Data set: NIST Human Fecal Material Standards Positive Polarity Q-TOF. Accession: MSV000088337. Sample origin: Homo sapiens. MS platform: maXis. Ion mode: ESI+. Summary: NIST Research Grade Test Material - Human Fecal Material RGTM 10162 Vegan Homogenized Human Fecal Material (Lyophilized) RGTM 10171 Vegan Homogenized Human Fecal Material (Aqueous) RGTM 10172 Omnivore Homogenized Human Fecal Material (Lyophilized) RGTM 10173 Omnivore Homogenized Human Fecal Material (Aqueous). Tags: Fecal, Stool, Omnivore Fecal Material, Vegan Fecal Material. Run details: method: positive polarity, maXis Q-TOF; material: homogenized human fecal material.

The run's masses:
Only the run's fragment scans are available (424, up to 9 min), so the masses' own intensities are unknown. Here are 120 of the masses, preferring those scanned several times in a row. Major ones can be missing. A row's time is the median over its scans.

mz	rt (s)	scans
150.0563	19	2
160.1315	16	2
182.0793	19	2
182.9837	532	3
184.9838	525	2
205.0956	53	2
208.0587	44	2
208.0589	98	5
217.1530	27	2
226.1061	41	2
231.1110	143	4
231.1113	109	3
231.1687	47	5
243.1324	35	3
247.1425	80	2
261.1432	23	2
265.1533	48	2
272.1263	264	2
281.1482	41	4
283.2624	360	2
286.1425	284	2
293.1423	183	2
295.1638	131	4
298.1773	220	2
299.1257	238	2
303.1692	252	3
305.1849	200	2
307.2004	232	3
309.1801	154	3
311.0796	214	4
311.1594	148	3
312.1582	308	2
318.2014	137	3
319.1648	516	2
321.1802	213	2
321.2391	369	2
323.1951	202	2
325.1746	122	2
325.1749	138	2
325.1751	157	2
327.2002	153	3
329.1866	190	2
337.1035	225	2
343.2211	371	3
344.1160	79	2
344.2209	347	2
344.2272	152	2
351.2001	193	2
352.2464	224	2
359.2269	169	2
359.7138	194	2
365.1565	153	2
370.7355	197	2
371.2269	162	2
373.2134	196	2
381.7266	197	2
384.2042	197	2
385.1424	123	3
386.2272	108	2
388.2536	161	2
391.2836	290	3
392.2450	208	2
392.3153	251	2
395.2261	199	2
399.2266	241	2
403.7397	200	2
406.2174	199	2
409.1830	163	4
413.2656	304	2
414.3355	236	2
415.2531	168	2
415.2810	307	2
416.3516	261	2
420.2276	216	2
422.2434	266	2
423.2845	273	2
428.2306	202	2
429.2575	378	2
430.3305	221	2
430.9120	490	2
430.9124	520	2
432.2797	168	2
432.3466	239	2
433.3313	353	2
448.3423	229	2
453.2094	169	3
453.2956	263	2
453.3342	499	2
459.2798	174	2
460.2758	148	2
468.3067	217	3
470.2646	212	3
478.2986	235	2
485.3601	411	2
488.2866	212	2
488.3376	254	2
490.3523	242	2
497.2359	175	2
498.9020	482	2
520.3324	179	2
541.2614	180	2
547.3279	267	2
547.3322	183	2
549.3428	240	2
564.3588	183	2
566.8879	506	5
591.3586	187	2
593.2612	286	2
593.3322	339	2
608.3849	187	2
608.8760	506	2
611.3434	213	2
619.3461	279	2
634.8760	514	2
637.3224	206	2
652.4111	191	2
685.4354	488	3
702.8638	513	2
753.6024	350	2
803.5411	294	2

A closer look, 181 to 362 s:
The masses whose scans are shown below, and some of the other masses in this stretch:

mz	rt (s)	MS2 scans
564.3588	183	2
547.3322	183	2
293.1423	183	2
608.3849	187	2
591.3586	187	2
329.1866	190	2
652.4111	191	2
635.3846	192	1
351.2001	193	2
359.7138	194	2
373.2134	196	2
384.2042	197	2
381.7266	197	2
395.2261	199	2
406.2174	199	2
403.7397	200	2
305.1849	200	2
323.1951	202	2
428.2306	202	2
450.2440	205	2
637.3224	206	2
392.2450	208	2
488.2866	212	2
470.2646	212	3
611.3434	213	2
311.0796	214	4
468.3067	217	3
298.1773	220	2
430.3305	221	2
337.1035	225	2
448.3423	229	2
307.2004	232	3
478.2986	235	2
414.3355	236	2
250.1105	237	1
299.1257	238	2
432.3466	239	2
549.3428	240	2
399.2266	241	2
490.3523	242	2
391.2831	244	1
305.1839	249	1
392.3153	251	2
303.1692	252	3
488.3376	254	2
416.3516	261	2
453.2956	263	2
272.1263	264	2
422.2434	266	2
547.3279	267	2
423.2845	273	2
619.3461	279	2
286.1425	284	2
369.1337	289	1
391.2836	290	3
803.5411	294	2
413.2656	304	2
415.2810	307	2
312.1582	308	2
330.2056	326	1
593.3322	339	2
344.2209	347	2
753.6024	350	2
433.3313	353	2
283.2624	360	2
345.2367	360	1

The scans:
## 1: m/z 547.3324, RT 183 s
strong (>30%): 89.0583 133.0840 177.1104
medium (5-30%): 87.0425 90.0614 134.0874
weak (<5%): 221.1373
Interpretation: Likely dodecaethylene glycol, OCCOCCOCCOCCOCCOCCOCCOCCOCCOCCOCCOCCO (C24H50O13, [M+H]+).
Chance of each structure for C24H50O13 [M+H]+:
  83% dodecaethylene glycol, OCCOCCOCCOCCOCCOCCOCCOCCOCCOCCOCCOCCO
  17% something else
Assigned peaks:
  221.1373 C10H21O5+
  177.1104 C8H17O4+
  133.0840 C6H13O3+
  89.0583 C4H9O2+
  87.0425 C4H7O2+

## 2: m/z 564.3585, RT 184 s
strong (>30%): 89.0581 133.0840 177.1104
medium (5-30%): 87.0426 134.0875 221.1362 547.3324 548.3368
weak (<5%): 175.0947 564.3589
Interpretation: Elutes with scan 1, and the two masses fit one molecule, C24H50O13, as [M+H]+ there and [M+NH4]+ here. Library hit: dodecaethylene glycol; C24H50O13; [M+NH4]+; OCCOCCOCCOCCOCCOCCOCCOCCOCCOCCOCCOCCO. Class: Organic oxygen compounds > Organooxygen compounds.
Assigned peaks:
  564.3589 C24H54NO13+ precursor
  547.3324 C24H51O13+ (NH3 lost)
  221.1362 C10H21O5+
  177.1104 C8H17O4+
  175.0947 C8H15O4+
  133.0840 C6H13O3+
  89.0581 C4H9O2+
  87.0426 C4H7O2+

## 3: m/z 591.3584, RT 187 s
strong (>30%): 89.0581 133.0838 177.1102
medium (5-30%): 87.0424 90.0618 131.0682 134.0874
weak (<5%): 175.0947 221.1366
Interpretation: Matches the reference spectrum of HO-PEG13-OH. Formula C26H54O14, ion [M+H]+, structure C(COCCOCCOCCOCCOCCOCCOCCOCCO)OCCOCCOCCOCCO.
Assigned peaks:
  221.1366 C10H21O5+
  177.1102 C8H17O4+
  175.0947 C8H15O4+
  133.0838 C6H13O3+
  131.0682 C6H11O3+
  89.0581 C4H9O2+
  87.0424 C4H7O2+

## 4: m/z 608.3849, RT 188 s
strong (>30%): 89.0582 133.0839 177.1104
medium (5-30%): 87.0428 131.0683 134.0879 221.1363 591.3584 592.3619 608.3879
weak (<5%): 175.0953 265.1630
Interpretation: Appears at about the same time as scan 3, and the two masses fit one molecule, C26H54O14, as [M+H]+ there and [M+NH4]+ here. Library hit: HO-PEG13-OH; C26H54O14; [M+NH4]+; OCCOCCOCCOCCOCCOCCOCCOCCOCCOCCOCCOCCOCCO.
Assigned peaks:
  265.1630 C12H25O6+
  221.1363 C10H21O5+
  177.1104 C8H17O4+
  133.0839 C6H13O3+
  89.0582 C4H9O2+
  87.0428 C4H7O2+

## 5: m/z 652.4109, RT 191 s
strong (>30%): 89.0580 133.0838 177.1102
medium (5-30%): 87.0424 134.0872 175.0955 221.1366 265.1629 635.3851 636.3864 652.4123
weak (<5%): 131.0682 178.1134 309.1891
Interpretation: Tentative: HO-PEG14-OH (C28H58O15, [M+NH4]+), OCCOCCOCCOCCOCCOCCOCCOCCOCCOCCOCCOCCOCCOCCO, or a close isomer.
Assigned peaks:
  635.3851 C28H59O15+ (NH3 lost)
  221.1366 C10H21O5+
  177.1102 C8H17O4+
  175.0955 C8H15O4+
  133.0838 C6H13O3+
  131.0682 C6H11O3+
  89.0580 C4H9O2+
  87.0424 C4H7O2+

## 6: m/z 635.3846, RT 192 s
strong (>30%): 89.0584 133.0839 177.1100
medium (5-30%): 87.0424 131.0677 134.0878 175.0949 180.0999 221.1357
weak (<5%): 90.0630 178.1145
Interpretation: Comes out with scan 5, and the two masses fit one molecule, C28H58O15, as [M+NH4]+ there and [M+H]+ here. Likely HO-PEG14-OH, OCCOCCOCCOCCOCCOCCOCCOCCOCCOCCOCCOCCOCCOCCO (C28H58O15, [M+H]+). Class: Organooxygen compounds.
Chance of each structure for C28H58O15 [M+H]+:
  80% HO-PEG14-OH, OCCOCCOCCOCCOCCOCCOCCOCCOCCOCCOCCOCCOCCOCCO
  20% something else
Assigned peaks:
  221.1357 C10H21O5+
  177.1100 C8H17O4+
  175.0949 C8H15O4+
  133.0839 C6H13O3+
  131.0677 C6H11O3+
  89.0584 C4H9O2+
  87.0424 C4H7O2+

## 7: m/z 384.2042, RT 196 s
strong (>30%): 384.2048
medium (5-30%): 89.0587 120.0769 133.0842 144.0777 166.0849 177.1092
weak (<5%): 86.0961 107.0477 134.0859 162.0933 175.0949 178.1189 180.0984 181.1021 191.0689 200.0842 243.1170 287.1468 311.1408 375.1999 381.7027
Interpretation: Fragments with one fitting formula: 89.0587 C4H9O2+, 86.0961 C5H12N+.

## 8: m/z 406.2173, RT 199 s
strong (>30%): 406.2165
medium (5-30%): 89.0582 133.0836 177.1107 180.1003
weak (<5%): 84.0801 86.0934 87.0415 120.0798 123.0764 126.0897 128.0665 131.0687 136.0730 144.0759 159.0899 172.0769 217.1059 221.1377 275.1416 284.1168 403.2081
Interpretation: Fragments with one fitting formula: 89.0582 C4H9O2+, 87.0415 C4H7O2+, 84.0801 C5H10N+.

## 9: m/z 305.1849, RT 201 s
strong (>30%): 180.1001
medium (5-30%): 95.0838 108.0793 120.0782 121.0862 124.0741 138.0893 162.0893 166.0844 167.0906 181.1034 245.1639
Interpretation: Ion formula C17H25N2O3+; adduct and structure open.
Assigned peaks:
  245.1639 C15H21N2O+ (C2H4O2 lost)
  180.1001 C10H14NO2+
  166.0844 C9H12NO2+
  162.0893 C10H12NO+
  138.0893 C8H12NO+
  124.0741 C7H10NO+
  121.0862 C5H13O3+
  120.0782 C8H10N+
  108.0793 C7H10N+
  95.0838 C7H11+

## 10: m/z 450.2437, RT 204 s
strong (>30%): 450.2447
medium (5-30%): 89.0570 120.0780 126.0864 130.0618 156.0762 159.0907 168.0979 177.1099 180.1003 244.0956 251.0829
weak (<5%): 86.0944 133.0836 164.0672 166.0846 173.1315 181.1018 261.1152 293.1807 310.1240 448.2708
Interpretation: Fragments with one fitting formula: 89.0570 C4H9O2+, 86.0944 C5H12N+.

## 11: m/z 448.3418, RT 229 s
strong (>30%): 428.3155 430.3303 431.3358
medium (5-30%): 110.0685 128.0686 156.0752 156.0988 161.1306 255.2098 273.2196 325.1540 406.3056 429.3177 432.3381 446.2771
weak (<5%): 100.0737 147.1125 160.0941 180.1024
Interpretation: Ion formula C27H46NO4+; adduct and structure open. Class: Steroids and steroid derivatives.
Assigned peaks:
  430.3303 C27H44NO3+ (H2O lost)
  273.2196 C19H29O+
  255.2098 C19H27+
  161.1306 C12H17+
  160.0941 C7H14NO3+
  156.0988 C8H14NO2+
  128.0686 C6H10NO2+
  100.0737 C5H10NO+

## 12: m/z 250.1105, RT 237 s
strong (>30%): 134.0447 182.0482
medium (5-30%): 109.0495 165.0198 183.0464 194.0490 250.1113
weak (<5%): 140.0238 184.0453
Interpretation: C11H16N5S+; most likely C11H15N5S as [M+H]+. No structure assigned. Class: Imidazopyrimidines.
Chance of each structure for C11H15N5S [M+H]+:
  34% N-(3-methylbut-2-enyl)-2-methylsulfanyl-7H-purin-6-amine, CSc1nc(NCC=C(C)C)c2[nH]cnc2n1
  66% something else
Assigned peaks:
  250.1113 C11H16N5S+ precursor
  194.0490 C7H8N5S+ (C4H8 lost)
  182.0482 C6H8N5S+ (C5H8 lost)
  165.0198 C6H5N4S+ (C5H11N lost)
  134.0447 C5H4N5+
  109.0495 C4H5N4+

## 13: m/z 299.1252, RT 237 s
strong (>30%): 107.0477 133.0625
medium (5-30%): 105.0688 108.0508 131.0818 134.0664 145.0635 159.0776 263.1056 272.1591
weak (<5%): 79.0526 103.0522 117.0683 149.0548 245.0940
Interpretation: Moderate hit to Enterolactone, O=C1OCC(Cc2cccc(O)c2)C1Cc1cccc(O)c1; C18H18O4 as [M+H]+. The formula is firmer than the structure.
Assigned peaks:
  263.1056 C18H15O2+ (2 H2O lost)
  245.0940 C18H13O+ (3 H2O lost)
  159.0776 C11H11O+
  145.0635 C10H9O+
  133.0625 C9H9O+
  107.0477 C7H7O+
  105.0688 C8H9+

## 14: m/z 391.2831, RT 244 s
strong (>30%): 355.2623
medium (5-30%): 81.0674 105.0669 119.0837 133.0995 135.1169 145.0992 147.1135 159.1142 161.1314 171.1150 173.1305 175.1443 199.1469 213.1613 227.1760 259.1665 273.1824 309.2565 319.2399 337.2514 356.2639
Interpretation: C24H39O4+; most likely C24H40O5 as [M+H-H2O]+. No structure assigned.
Chance of each structure:
  16% 3alpha,12alpha-Dihydroxy-5beta-chol-8-en-24-oic Acid, CC(CCC(=O)O)C1CCC2C3=C(CC(O)C21C)C1(C)CCC(O)CC1CC3 as [M+H]+
  10% cholic acid, CC(CCC(=O)O)C1CCC2C3C(O)CC4CC(O)CCC4(C)C3CC(O)C12C as [M+H-H2O]+
  3% avicholic acid, CC(CCC(=O)O)C1C(O)CC2C3C(O)CC4CC(O)CCC4(C)C3CCC21C as [M+H-H2O]+
  71% something else
Assigned peaks:
  355.2623 C24H35O2+ (2 H2O lost)
  337.2514 C24H33O+ (3 H2O lost)
  319.2399 C24H31+
  309.2565 C23H33+
  273.1824 C18H25O2+
  259.1665 C17H23O2+
  227.1760 C17H23+
  213.1613 C16H21+
  199.1469 C15H19+
  175.1443 C13H19+
  173.1305 C13H17+
  171.1150 C13H15+
  161.1314 C12H17+
  159.1142 C12H15+
  147.1135 C11H15+
  145.0992 C11H13+
  135.1169 C10H15+
  133.0995 C10H13+
  119.0837 C9H11+
  105.0669 C8H9+
  81.0674 C6H9+

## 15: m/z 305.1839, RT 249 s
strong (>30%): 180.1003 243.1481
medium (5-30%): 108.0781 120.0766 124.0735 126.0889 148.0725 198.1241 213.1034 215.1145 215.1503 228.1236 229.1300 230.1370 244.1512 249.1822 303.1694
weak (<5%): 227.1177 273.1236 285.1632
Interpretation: Formula candidates: C17H25N2O3+ 0.45.

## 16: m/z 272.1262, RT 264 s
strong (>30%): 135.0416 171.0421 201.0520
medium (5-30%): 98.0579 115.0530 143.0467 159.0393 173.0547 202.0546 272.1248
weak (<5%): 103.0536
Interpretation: C16H17NO3, seen as [M+H]+. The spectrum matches Piperyline, O=C(C=CC=Cc1ccc2c(c1)OCO2)N1CCCC1 (MSI level 2).
Assigned peaks:
  272.1248 C16H18NO3+ precursor
  201.0520 C12H9O3+ (C4H9N lost)
  171.0421 C11H7O2+
  143.0467 C10H7O+
  135.0416 C8H7O2+
  115.0530 C9H7+
  103.0536 C8H7+
  98.0579 C5H8NO+

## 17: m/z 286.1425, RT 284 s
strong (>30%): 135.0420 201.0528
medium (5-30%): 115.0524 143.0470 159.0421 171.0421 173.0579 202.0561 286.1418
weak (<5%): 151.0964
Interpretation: Putatively Piperine (C17H19NO3, [M+H]+): O=C(C=CC=Cc1ccc2c(c1)OCO2)N1CCCCC1.
Assigned peaks:
  286.1418 C17H20NO3+ precursor
  201.0528 C12H9O3+ (C5H11N lost)
  173.0579 C11H9O2+
  171.0421 C11H7O2+
  159.0421 C10H7O2+
  143.0470 C10H7O+
  135.0420 C8H7O2+
  115.0524 C9H7+

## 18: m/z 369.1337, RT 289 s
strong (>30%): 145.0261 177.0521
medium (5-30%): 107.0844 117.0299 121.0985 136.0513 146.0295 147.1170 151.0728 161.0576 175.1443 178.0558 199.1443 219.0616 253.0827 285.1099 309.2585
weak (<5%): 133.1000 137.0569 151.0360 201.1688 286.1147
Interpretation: C21H20O6, [M+H]+: curcumin or an isomer (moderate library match). COc1cc(C=CC(=O)CC(=O)C=Cc2ccc(O)c(OC)c2)ccc1O Could also be COc1cc(C=CC(=O)C=C(O)C=Cc2ccc(O)c(OC)c2)ccc1O. Belongs to Diarylheptanoids.
Assigned peaks:
  285.1099 C17H17O4+ (C4H4O2 lost)
  253.0827 C16H13O3+
  219.0616 C12H11O4+
  177.0521 C10H9O3+
  161.0576 C10H9O2+
  151.0728 C9H11O2+
  151.0360 C8H7O3+
  145.0261 C9H5O2+
  137.0569 C8H9O2+

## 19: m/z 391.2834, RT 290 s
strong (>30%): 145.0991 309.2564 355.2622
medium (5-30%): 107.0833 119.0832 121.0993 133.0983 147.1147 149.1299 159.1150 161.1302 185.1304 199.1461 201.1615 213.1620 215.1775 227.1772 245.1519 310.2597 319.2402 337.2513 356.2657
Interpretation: Putatively 12-Ketolithocholic acid (C24H38O4, [M+H]+): CC(CCC(=O)O)C1CCC2C3CCC4CC(O)CCC4(C)C3CC(=O)C12C.
Assigned peaks:
  355.2622 C24H35O2+ (2 H2O lost)
  337.2513 C24H33O+ (3 H2O lost)
  319.2402 C24H31+
  309.2564 C23H33+
  245.1519 C16H21O2+
  227.1772 C17H23+
  215.1775 C16H23+
  213.1620 C16H21+
  201.1615 C15H21+
  199.1461 C15H19+
  185.1304 C14H17+
  161.1302 C12H17+
  159.1150 C12H15+
  149.1299 C11H17+
  147.1147 C11H15+
  145.0991 C11H13+
  133.0983 C10H13+
  121.0993 C9H13+
  119.0832 C9H11+
  107.0833 C8H11+

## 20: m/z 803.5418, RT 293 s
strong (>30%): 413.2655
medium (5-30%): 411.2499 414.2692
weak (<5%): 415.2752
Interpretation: Appears at about the same time as scan 19, and the two masses fit one molecule, C24H38O4, as [M+H]+ there and [2M+Na]+ here. The ion is then C48H76NaO8+.

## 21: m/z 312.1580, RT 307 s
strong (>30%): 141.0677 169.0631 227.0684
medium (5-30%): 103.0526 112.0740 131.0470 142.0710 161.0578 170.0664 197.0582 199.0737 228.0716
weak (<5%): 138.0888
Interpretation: Ion formula C19H22NO3+; adduct and structure open. Class: Benzodioxoles.
Assigned peaks:
  227.0684 C14H11O3+ (C5H11N lost)
  199.0737 C13H11O2+
  197.0582 C13H9O2+
  169.0631 C12H9O+
  161.0578 C10H9O2+
  141.0677 C11H9+
  138.0888 C8H12NO+
  131.0470 C9H7O+
  112.0740 C6H10NO+
  103.0526 C8H7+

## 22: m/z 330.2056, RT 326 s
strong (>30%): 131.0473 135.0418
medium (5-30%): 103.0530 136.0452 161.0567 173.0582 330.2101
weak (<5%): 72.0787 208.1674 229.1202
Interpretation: Ion formula C20H28NO3+; adduct and structure open.
Assigned peaks:
  229.1202 C15H17O2+
  208.1674 C13H22NO+
  173.0582 C11H9O2+
  161.0567 C10H9O2+
  135.0418 C8H7O2+
  131.0473 C9H7O+
  103.0530 C8H7+
  72.0787 C4H10N+

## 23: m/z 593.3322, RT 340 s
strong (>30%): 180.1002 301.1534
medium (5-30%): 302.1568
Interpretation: Tentatively Urobilinogen, CCC1=C(C)C(Cc2[nH]c(Cc3[nH]c(CC4NC(=O)C(C)=C4CC)c(C)c3CCC(=O)O)c(CCC(=O)O)c2C)NC1=O (C33H44N4O6, [M+H]+). A better scan would help confirm this.
Chance of each structure for C33H44N4O6 [M+H]+:
  54% Urobilinogen, CCC1=C(C)C(Cc2[nH]c(Cc3[nH]c(CC4NC(=O)C(C)=C4CC)c(C)c3CCC(=O)O)c(CCC(=O)O)c2C)NC1=O
  46% something else
Assigned peaks:
  180.1002 C10H14NO2+

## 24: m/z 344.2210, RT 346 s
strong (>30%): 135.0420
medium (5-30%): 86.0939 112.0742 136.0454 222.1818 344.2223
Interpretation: Neutral formula C21H29NO3 ([M+H]+); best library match Piperolein B, SMILES O=C(CCCCCCC=Cc1ccc2c(c1)OCO2)N1CCCCC1. Class: Organoheterocyclic compounds / Benzodioxoles.
Assigned peaks:
  344.2223 C21H30NO3+ precursor
  222.1818 C14H24NO+
  135.0420 C8H7O2+
  112.0742 C6H10NO+
  86.0939 C5H12N+

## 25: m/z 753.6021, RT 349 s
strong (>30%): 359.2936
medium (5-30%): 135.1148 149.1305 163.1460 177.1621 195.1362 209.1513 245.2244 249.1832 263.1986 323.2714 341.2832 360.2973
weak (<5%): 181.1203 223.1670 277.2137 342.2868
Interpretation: Ion formula C48H81O6+; adduct and structure open. Class: Steroids and steroid derivatives.
Assigned peaks:
  359.2936 C24H39O2+
  341.2832 C24H37O+
  323.2714 C24H35+
  277.2137 C18H29O2+
  263.1986 C17H27O2+
  249.1832 C16H25O2+
  245.2244 C18H29+
  223.1670 C14H23O2+
  209.1513 C13H21O2+
  195.1362 C12H19O2+
  181.1203 C11H17O2+
  177.1621 C13H21+
  163.1460 C12H19+
  149.1305 C11H17+
  135.1148 C10H15+

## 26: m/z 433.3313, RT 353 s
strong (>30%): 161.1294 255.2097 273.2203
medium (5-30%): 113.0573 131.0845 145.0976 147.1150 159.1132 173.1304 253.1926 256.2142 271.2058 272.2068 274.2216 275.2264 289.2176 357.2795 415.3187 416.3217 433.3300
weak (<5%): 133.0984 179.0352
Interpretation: C27H45O4+; most likely C27H44O4 as [M+H]+. No structure assigned.
Assigned peaks:
  433.3300 C27H45O4+ precursor
  415.3187 C27H43O3+ (H2O lost)
  273.2203 C19H29O+
  271.2058 C19H27O+
  255.2097 C19H27+
  173.1304 C13H17+
  161.1294 C12H17+
  159.1132 C12H15+
  147.1150 C11H15+
  133.0984 C10H13+
  131.0845 C10H11+
  113.0573 C6H9O2+

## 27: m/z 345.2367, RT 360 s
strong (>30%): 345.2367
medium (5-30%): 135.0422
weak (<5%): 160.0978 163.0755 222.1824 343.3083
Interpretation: Tentative composition C20H34NaO3+. This ion alone may not settle the call.
Assigned peaks:
  345.2367 C20H34NaO3+ precursor
  135.0422 C8H7O2+

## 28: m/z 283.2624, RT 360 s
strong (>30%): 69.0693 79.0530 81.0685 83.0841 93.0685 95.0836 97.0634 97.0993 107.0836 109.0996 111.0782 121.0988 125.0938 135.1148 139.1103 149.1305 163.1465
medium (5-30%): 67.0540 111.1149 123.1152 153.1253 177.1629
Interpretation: Ion formula C18H35O2+; adduct and structure open. Class: Fatty Acyls.
Assigned peaks:
  153.1253 C10H17O+
  149.1305 C11H17+
  139.1103 C9H15O+
  135.1148 C10H15+
  125.0938 C8H13O+
  123.1152 C9H15+
  121.0988 C9H13+
  111.1149 C8H15+
  111.0782 C7H11O+
  109.0996 C8H13+
  107.0836 C8H11+
  97.0993 C7H13+
  97.0634 C6H9O+
  95.0836 C7H11+
  93.0685 C7H9+
  83.0841 C6H11+
  81.0685 C6H9+
  79.0530 C6H7+
  69.0693 C5H9+
  67.0540 C5H7+

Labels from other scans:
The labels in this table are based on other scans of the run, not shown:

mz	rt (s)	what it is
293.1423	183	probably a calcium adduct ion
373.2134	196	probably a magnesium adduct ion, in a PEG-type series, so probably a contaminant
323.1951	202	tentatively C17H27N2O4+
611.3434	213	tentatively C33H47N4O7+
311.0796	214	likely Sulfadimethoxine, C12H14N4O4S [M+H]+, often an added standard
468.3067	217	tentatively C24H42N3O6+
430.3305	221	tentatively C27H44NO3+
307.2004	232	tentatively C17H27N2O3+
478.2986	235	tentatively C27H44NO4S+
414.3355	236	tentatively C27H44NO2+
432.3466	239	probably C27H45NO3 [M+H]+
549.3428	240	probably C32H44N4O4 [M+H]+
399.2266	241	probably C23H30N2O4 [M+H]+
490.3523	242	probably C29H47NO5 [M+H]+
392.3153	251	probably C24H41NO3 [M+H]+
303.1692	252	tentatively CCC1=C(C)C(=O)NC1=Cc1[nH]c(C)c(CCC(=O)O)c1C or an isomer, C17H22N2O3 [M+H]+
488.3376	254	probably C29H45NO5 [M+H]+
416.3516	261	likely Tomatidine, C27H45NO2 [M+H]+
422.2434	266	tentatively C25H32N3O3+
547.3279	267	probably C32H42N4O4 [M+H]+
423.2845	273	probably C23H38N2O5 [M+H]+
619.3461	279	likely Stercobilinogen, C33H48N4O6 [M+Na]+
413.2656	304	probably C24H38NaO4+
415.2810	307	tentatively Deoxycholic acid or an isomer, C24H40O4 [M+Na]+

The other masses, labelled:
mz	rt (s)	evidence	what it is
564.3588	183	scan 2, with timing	probably [M+NH4]+ of the molecule that gives 547.3322 (likely dodecaethylene glycol), usually a lab contaminant
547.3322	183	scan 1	likely dodecaethylene glycol, C24H50O13 [M+H]+, usually a lab contaminant
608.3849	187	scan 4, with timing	probably [M+NH4]+ of the molecule that gives 591.3586 (putatively HO-PEG13-OH), usually a lab contaminant
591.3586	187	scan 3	putatively HO-PEG13-OH, C26H54O14 [M+H]+, usually a lab contaminant
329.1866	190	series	probably an ethoxylated polymer, in a series with steps of C2H4O
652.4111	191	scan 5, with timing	probably [M+NH4]+ of the molecule that gives 635.3846 (likely HO-PEG14-OH), usually a lab contaminant
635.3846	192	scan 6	likely HO-PEG14-OH, C28H58O15 [M+H]+, usually a lab contaminant
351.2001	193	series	probably an ethoxylated polymer, in a series with steps of C2H4O
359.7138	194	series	probably an ethoxylated polymer, in a series with steps of C2H4O
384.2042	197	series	probably an ethoxylated polymer, in a series with steps of C2H4O
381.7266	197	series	probably an ethoxylated polymer, in a series with steps of C2H4O
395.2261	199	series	probably an ethoxylated polymer, in a series with steps of C2H4O
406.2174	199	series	probably an ethoxylated polymer, in a series with steps of C2H4O
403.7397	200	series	probably an ethoxylated polymer, in a series with steps of C2H4O
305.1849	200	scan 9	C17H25N2O3+
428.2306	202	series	probably an ethoxylated polymer, in a series with steps of C2H4O
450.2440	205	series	probably an ethoxylated polymer, in a series with steps of C2H4O
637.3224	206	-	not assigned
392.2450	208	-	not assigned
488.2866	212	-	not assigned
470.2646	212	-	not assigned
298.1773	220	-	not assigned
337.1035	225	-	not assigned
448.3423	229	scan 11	C27H46NO4+
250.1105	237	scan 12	probably C11H15N5S [M+H]+
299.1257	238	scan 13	tentatively Enterolactone or an isomer, C18H18O4 [M+H]+
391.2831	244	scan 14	probably C24H40O5 [M+H-H2O]+
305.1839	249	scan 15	not assigned
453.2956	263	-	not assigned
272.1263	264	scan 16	putatively Piperyline, C16H17NO3 [M+H]+
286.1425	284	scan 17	putatively Piperine, C17H19NO3 [M+H]+
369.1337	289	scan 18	tentatively curcumin or an isomer, C21H20O6 [M+H]+
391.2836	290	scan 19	putatively 12-Ketolithocholic acid, C24H38O4 [M+H]+
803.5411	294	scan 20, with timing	probably [2M+Na]+ of the molecule that gives 391.2836 (putatively 12-Ketolithocholic acid)
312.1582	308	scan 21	C19H22NO3+
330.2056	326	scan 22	C20H28NO3+
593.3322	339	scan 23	tentatively Urobilinogen, C33H44N4O6 [M+H]+
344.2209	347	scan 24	putatively Piperolein B, C21H29NO3 [M+H]+
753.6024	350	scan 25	C48H81O6+
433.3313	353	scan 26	probably C27H44O4 [M+H]+
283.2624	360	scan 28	C18H35O2+
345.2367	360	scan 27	tentatively C20H34NaO3+

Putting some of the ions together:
- At 183 s, 2 masses probably come from one molecule, likely dodecaethylene glycol (C24H50O13), usually a lab contaminant: 547.3322 [M+H]+ and 564.3588 [M+NH4]+.
- At 187 s, 2 masses probably come from one molecule, putatively HO-PEG13-OH (C26H54O14), usually a lab contaminant: 591.3586 [M+H]+ and 608.3849 [M+NH4]+.
- At 192 s, 2 masses probably come from one molecule, likely HO-PEG14-OH (C28H58O15), usually a lab contaminant: 635.3846 [M+H]+ and 652.4111 [M+NH4]+.
- At 290 s, 2 masses probably come from one molecule, putatively 12-Ketolithocholic acid (C24H38O4): 391.2836 [M+H]+ and 803.5411 [2M+Na]+.